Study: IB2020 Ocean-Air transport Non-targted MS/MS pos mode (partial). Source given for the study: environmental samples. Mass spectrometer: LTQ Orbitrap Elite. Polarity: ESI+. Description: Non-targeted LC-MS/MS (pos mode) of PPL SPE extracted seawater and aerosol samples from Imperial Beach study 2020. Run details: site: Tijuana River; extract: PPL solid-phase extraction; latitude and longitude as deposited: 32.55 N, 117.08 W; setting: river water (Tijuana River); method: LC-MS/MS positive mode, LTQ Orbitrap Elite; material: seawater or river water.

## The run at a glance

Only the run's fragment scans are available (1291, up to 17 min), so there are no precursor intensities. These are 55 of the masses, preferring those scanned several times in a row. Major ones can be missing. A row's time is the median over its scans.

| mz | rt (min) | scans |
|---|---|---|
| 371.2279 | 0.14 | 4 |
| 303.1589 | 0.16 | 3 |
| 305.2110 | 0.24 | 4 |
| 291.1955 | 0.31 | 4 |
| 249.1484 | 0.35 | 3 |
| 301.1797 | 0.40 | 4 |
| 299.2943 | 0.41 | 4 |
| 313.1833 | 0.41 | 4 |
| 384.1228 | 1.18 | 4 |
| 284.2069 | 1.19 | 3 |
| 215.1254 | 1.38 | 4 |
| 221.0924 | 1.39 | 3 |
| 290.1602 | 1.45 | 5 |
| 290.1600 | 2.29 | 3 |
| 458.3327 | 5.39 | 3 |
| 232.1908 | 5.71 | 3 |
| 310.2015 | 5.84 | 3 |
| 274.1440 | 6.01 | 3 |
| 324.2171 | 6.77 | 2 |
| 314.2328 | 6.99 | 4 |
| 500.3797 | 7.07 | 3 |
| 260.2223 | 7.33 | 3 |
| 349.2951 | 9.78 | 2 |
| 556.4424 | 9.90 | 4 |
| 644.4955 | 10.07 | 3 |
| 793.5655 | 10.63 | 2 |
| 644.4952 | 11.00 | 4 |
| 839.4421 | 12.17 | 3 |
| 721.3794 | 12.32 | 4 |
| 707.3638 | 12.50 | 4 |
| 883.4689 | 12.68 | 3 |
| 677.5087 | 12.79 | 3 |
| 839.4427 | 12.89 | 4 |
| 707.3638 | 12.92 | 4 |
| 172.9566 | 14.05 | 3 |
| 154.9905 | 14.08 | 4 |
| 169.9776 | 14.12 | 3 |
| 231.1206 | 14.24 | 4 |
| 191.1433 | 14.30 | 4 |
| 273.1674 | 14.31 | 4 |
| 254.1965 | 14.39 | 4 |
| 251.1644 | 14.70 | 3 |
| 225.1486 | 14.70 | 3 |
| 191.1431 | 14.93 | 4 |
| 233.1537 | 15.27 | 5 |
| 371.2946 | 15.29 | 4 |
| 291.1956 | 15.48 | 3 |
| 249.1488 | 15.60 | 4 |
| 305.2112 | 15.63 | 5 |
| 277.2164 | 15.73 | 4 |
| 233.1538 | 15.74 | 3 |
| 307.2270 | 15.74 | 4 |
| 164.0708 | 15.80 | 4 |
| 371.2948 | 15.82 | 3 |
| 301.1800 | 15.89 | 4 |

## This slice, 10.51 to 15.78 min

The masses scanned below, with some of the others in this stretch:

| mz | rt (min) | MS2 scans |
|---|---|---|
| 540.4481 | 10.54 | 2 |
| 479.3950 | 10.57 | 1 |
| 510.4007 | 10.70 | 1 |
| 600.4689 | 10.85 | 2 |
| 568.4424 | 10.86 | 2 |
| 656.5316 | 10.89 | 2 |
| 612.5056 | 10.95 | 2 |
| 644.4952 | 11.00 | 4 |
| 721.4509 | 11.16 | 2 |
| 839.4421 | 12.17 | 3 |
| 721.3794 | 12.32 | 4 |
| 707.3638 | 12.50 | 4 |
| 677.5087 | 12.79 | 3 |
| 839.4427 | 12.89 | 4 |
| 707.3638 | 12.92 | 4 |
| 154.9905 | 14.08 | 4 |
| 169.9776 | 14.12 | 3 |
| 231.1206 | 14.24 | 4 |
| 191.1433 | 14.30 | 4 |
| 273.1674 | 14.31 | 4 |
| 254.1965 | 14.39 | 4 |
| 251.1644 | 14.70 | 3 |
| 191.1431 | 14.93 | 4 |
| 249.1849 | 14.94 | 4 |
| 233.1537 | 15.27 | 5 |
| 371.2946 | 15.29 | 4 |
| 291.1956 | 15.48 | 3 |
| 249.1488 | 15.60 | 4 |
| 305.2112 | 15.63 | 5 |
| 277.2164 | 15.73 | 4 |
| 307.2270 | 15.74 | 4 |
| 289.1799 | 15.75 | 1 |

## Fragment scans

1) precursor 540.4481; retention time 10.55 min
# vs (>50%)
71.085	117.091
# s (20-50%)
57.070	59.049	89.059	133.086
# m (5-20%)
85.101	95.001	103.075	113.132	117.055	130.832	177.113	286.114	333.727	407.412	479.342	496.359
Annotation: Ion C28H62NO8+, likely [M+NH4]+ of C28H58O8; structure open.
Annotated peaks: 57.070: C4H9+ | 59.049: C3H7O+ | 71.085: C5H11+ | 85.101: C6H13+ | 103.075: C5H11O2+ | 113.132: C8H17+ | 117.055: C5H9O3+ | 117.091: C6H13O2+

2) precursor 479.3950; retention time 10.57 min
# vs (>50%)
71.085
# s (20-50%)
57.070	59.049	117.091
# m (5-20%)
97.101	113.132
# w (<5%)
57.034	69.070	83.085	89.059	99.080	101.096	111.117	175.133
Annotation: Composition C26H55O7+; not identified further.
Annotated peaks: 57.070: C4H9+ | 59.049: C3H7O+ | 69.070: C5H9+ | 71.085: C5H11+ | 83.085: C6H11+ | 97.101: C7H13+ | 111.117: C8H15+ | 113.132: C8H17+ | 117.091: C6H13O2+

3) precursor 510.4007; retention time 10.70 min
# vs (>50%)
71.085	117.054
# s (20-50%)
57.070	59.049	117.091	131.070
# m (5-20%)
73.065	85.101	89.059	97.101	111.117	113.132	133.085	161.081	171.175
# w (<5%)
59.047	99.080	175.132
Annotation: Ion C26H56NO8+, likely [M+NH4]+ of C26H52O8; structure open.
Annotated peaks: 57.070: C4H9+ | 59.049: C3H7O+ | 71.085: C5H11+ | 73.065: C4H9O+ | 85.101: C6H13+ | 89.059: C4H9O2+ | 97.101: C7H13+ | 99.080: C6H11O+ | 111.117: C8H15+ | 113.132: C8H17+ | 117.054: C5H9O3+ | 117.091: C6H13O2+ | 131.070: C6H11O3+ | 133.085: C6H13O3+ | 161.081: C7H13O4+ | 175.132: C9H19O3+

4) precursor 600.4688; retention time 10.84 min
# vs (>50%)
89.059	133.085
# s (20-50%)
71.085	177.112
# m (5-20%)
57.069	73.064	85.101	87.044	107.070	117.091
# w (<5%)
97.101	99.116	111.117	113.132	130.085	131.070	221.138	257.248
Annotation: Neutral formula C30H62O10 ([M+NH4]+); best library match Polidocanol, SMILES CCCCCCCCCCCCOCCOCCOCCOCCOCCOCCOCCOCCOCCO. The spectrum does not place double bonds or branches.
Annotated peaks: 57.069: C4H9+ | 71.085: C5H11+ | 73.064: C4H9O+ | 85.101: C6H13+ | 87.044: C4H7O2+ | 89.059: C4H9O2+ | 97.101: C7H13+ | 99.116: C7H15+ | 107.070: C4H11O3+ | 111.117: C8H15+ | 113.132: C8H17+ | 117.091: C6H13O2+ | 131.070: C6H11O3+ | 133.085: C6H13O3+ | 177.112: C8H17O4+ | 221.138: C10H21O5+

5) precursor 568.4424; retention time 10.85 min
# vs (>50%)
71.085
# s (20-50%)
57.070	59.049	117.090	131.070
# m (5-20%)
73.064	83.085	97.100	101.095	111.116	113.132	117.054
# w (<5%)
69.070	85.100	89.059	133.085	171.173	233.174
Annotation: Ion C29H62NO9+, likely [M+NH4]+ of C29H58O9; structure open. Likely class: Organooxygen compounds.
Annotated peaks: 57.070: C4H9+ | 59.049: C3H7O+ | 71.085: C5H11+ | 73.064: C4H9O+ | 83.085: C6H11+ | 89.059: C4H9O2+ | 97.100: C7H13+ | 101.095: C6H13O+ | 111.116: C8H15+ | 113.132: C8H17+ | 117.054: C5H9O3+ | 117.090: C6H13O2+ | 131.070: C6H11O3+ | 133.085: C6H13O3+ | 171.173: C11H23O+

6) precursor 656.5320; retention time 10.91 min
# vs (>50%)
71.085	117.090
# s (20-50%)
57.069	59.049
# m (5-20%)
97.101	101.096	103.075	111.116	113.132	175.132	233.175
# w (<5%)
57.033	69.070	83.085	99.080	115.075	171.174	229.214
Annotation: Ion C34H74NO10+, likely [M+NH4]+ of C34H70O10; structure open.
Annotated peaks: 57.069: C4H9+ | 59.049: C3H7O+ | 71.085: C5H11+ | 83.085: C6H11+ | 97.101: C7H13+ | 99.080: C6H11O+ | 101.096: C6H13O+ | 103.075: C5H11O2+ | 111.116: C8H15+ | 113.132: C8H17+ | 115.075: C6H11O2+ | 117.090: C6H13O2+ | 171.174: C11H23O+ | 175.132: C9H19O3+

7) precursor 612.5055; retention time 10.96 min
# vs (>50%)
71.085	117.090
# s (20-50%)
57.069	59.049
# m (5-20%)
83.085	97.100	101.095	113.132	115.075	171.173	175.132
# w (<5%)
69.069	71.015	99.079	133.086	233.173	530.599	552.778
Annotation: Ion C32H70NO9+, likely [M+NH4]+ of C32H66O9; structure open.
Chance of each structure for C32H66O9 [M+NH4]+: 11% CCCCCCCCOCC(C)OCC(C)OCC(C)OCC(C)OCC(C)OCC(C)OCC(C)OCC(C)O (in silico) | 5% CCCCC(CC)COCC(C)OCC(C)OCC(C)OCC(C)OCC(C)OCC(C)OCC(C)OCC(C)O (in silico) | 84% something else
Annotated peaks: 57.069: C4H9+ | 59.049: C3H7O+ | 71.085: C5H11+ | 83.085: C6H11+ | 97.100: C7H13+ | 101.095: C6H13O+ | 113.132: C8H17+ | 115.075: C6H11O2+ | 117.090: C6H13O2+ | 171.173: C11H23O+ | 175.132: C9H19O3+ | 233.173: C12H25O4+

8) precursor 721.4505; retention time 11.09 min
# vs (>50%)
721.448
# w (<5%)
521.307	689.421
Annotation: Composition C38H66NaO11+; not identified further.
Annotated peaks: 521.307: C27H46NaO8+ | 689.421: C37H62NaO10+ (loss of CH4O) | 721.448: C38H66NaO11+ (precursor)

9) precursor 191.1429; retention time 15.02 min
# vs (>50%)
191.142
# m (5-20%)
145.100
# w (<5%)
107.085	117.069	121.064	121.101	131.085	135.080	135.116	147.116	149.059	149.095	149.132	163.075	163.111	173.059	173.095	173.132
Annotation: Composition C13H19O+; not identified further.
Annotated peaks: 107.085: C8H11+ (loss of C5H8O) | 117.069: C9H9+ (loss of C4H10O) | 121.064: C8H9O+ (loss of C5H10) | 121.101: C9H13+ (loss of C4H6O) | 131.085: C10H11+ (loss of C3H8O) | 135.080: C9H11O+ (loss of C4H8) | 135.116: C10H15+ (loss of C3H4O) | 145.100: C11H13+ (loss of C2H6O) | 147.116: C11H15+ (loss of C2H4O) | 149.095: C10H13O+ (loss of C3H6) | 149.132: C11H17+ (loss of C2H2O) | 163.111: C11H15O+ (loss of C2H4) | 173.132: C13H17+ (loss of H2O) | 191.142: C13H19O+ (precursor)

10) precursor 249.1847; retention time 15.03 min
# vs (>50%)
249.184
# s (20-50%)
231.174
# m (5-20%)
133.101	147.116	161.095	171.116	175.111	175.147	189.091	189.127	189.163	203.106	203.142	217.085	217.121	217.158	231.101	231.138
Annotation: Composition C16H25O2+; not identified further.
Annotated peaks: 133.101: C10H13+ | 147.116: C11H15+ | 161.095: C11H13O+ (loss of C5H12O) | 171.116: C13H15+ | 175.111: C12H15O+ (loss of C4H10O) | 175.147: C13H19+ (loss of C3H6O2) | 189.127: C13H17O+ (loss of C3H8O) | 189.163: C14H21+ (loss of C2H4O2) | 203.142: C14H19O+ (loss of C2H6O) | 217.158: C15H21O+ (loss of CH4O) | 231.174: C16H23O+ (loss of H2O) | 249.184: C16H25O2+ (precursor)

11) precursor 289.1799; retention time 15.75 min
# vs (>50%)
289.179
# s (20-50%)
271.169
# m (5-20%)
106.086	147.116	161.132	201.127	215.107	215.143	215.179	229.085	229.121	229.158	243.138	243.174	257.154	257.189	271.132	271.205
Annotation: Composition C18H25O3+; not identified further.
Annotated peaks: 147.116: C11H15+ | 161.132: C12H17+ | 201.127: C14H17O+ (loss of C4H8O2) | 215.107: C14H15O2+ (loss of C4H10O) | 215.143: C15H19O+ (loss of C3H6O2) | 215.179: C16H23+ (loss of C2H2O3) | 229.121: C15H17O2+ (loss of C3H8O) | 229.158: C16H21O+ (loss of C2H4O2) | 243.138: C16H19O2+ (loss of C2H6O) | 243.174: C17H23O+ (loss of CH2O2) | 257.154: C17H21O2+ (loss of CH4O) | 271.169: C18H23O2+ (loss of H2O) | 289.179: C18H25O3+ (precursor)

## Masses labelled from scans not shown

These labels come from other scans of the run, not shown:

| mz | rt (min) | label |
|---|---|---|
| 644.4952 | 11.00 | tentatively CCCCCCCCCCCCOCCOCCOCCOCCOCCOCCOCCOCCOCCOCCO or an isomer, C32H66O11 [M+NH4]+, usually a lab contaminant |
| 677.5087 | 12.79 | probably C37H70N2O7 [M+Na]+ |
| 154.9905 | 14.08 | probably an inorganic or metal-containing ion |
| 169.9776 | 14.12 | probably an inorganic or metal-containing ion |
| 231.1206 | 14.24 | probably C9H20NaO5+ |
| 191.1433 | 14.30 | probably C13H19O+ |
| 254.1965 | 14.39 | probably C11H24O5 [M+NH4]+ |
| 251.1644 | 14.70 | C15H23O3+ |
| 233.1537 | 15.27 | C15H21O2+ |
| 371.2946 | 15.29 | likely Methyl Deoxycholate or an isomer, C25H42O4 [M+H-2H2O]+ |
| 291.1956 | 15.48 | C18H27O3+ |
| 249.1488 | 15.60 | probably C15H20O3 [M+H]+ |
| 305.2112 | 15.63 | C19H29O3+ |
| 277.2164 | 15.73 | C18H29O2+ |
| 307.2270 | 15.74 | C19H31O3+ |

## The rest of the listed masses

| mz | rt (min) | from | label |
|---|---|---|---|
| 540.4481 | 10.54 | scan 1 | probably C28H58O8 [M+NH4]+ |
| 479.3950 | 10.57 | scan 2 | C26H55O7+ |
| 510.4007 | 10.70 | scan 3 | probably C26H52O8 [M+NH4]+ |
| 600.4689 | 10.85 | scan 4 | putatively Polidocanol or an isomer, C30H62O10 [M+NH4]+, usually a lab contaminant |
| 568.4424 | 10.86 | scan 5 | probably C29H58O9 [M+NH4]+ |
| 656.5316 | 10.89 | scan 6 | probably C34H70O10 [M+NH4]+ |
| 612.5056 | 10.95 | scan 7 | probably C32H66O9 [M+NH4]+ |
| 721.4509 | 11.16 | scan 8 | C38H66NaO11+ |
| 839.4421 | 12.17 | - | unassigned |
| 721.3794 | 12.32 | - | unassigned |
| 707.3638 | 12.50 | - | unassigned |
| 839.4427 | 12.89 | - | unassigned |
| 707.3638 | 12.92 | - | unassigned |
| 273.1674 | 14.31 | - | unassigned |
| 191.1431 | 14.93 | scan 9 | C13H19O+ |
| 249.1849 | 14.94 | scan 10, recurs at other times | C16H25O2+ (perhaps background, or a peak's tail) |
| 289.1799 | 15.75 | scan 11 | C18H25O3+ |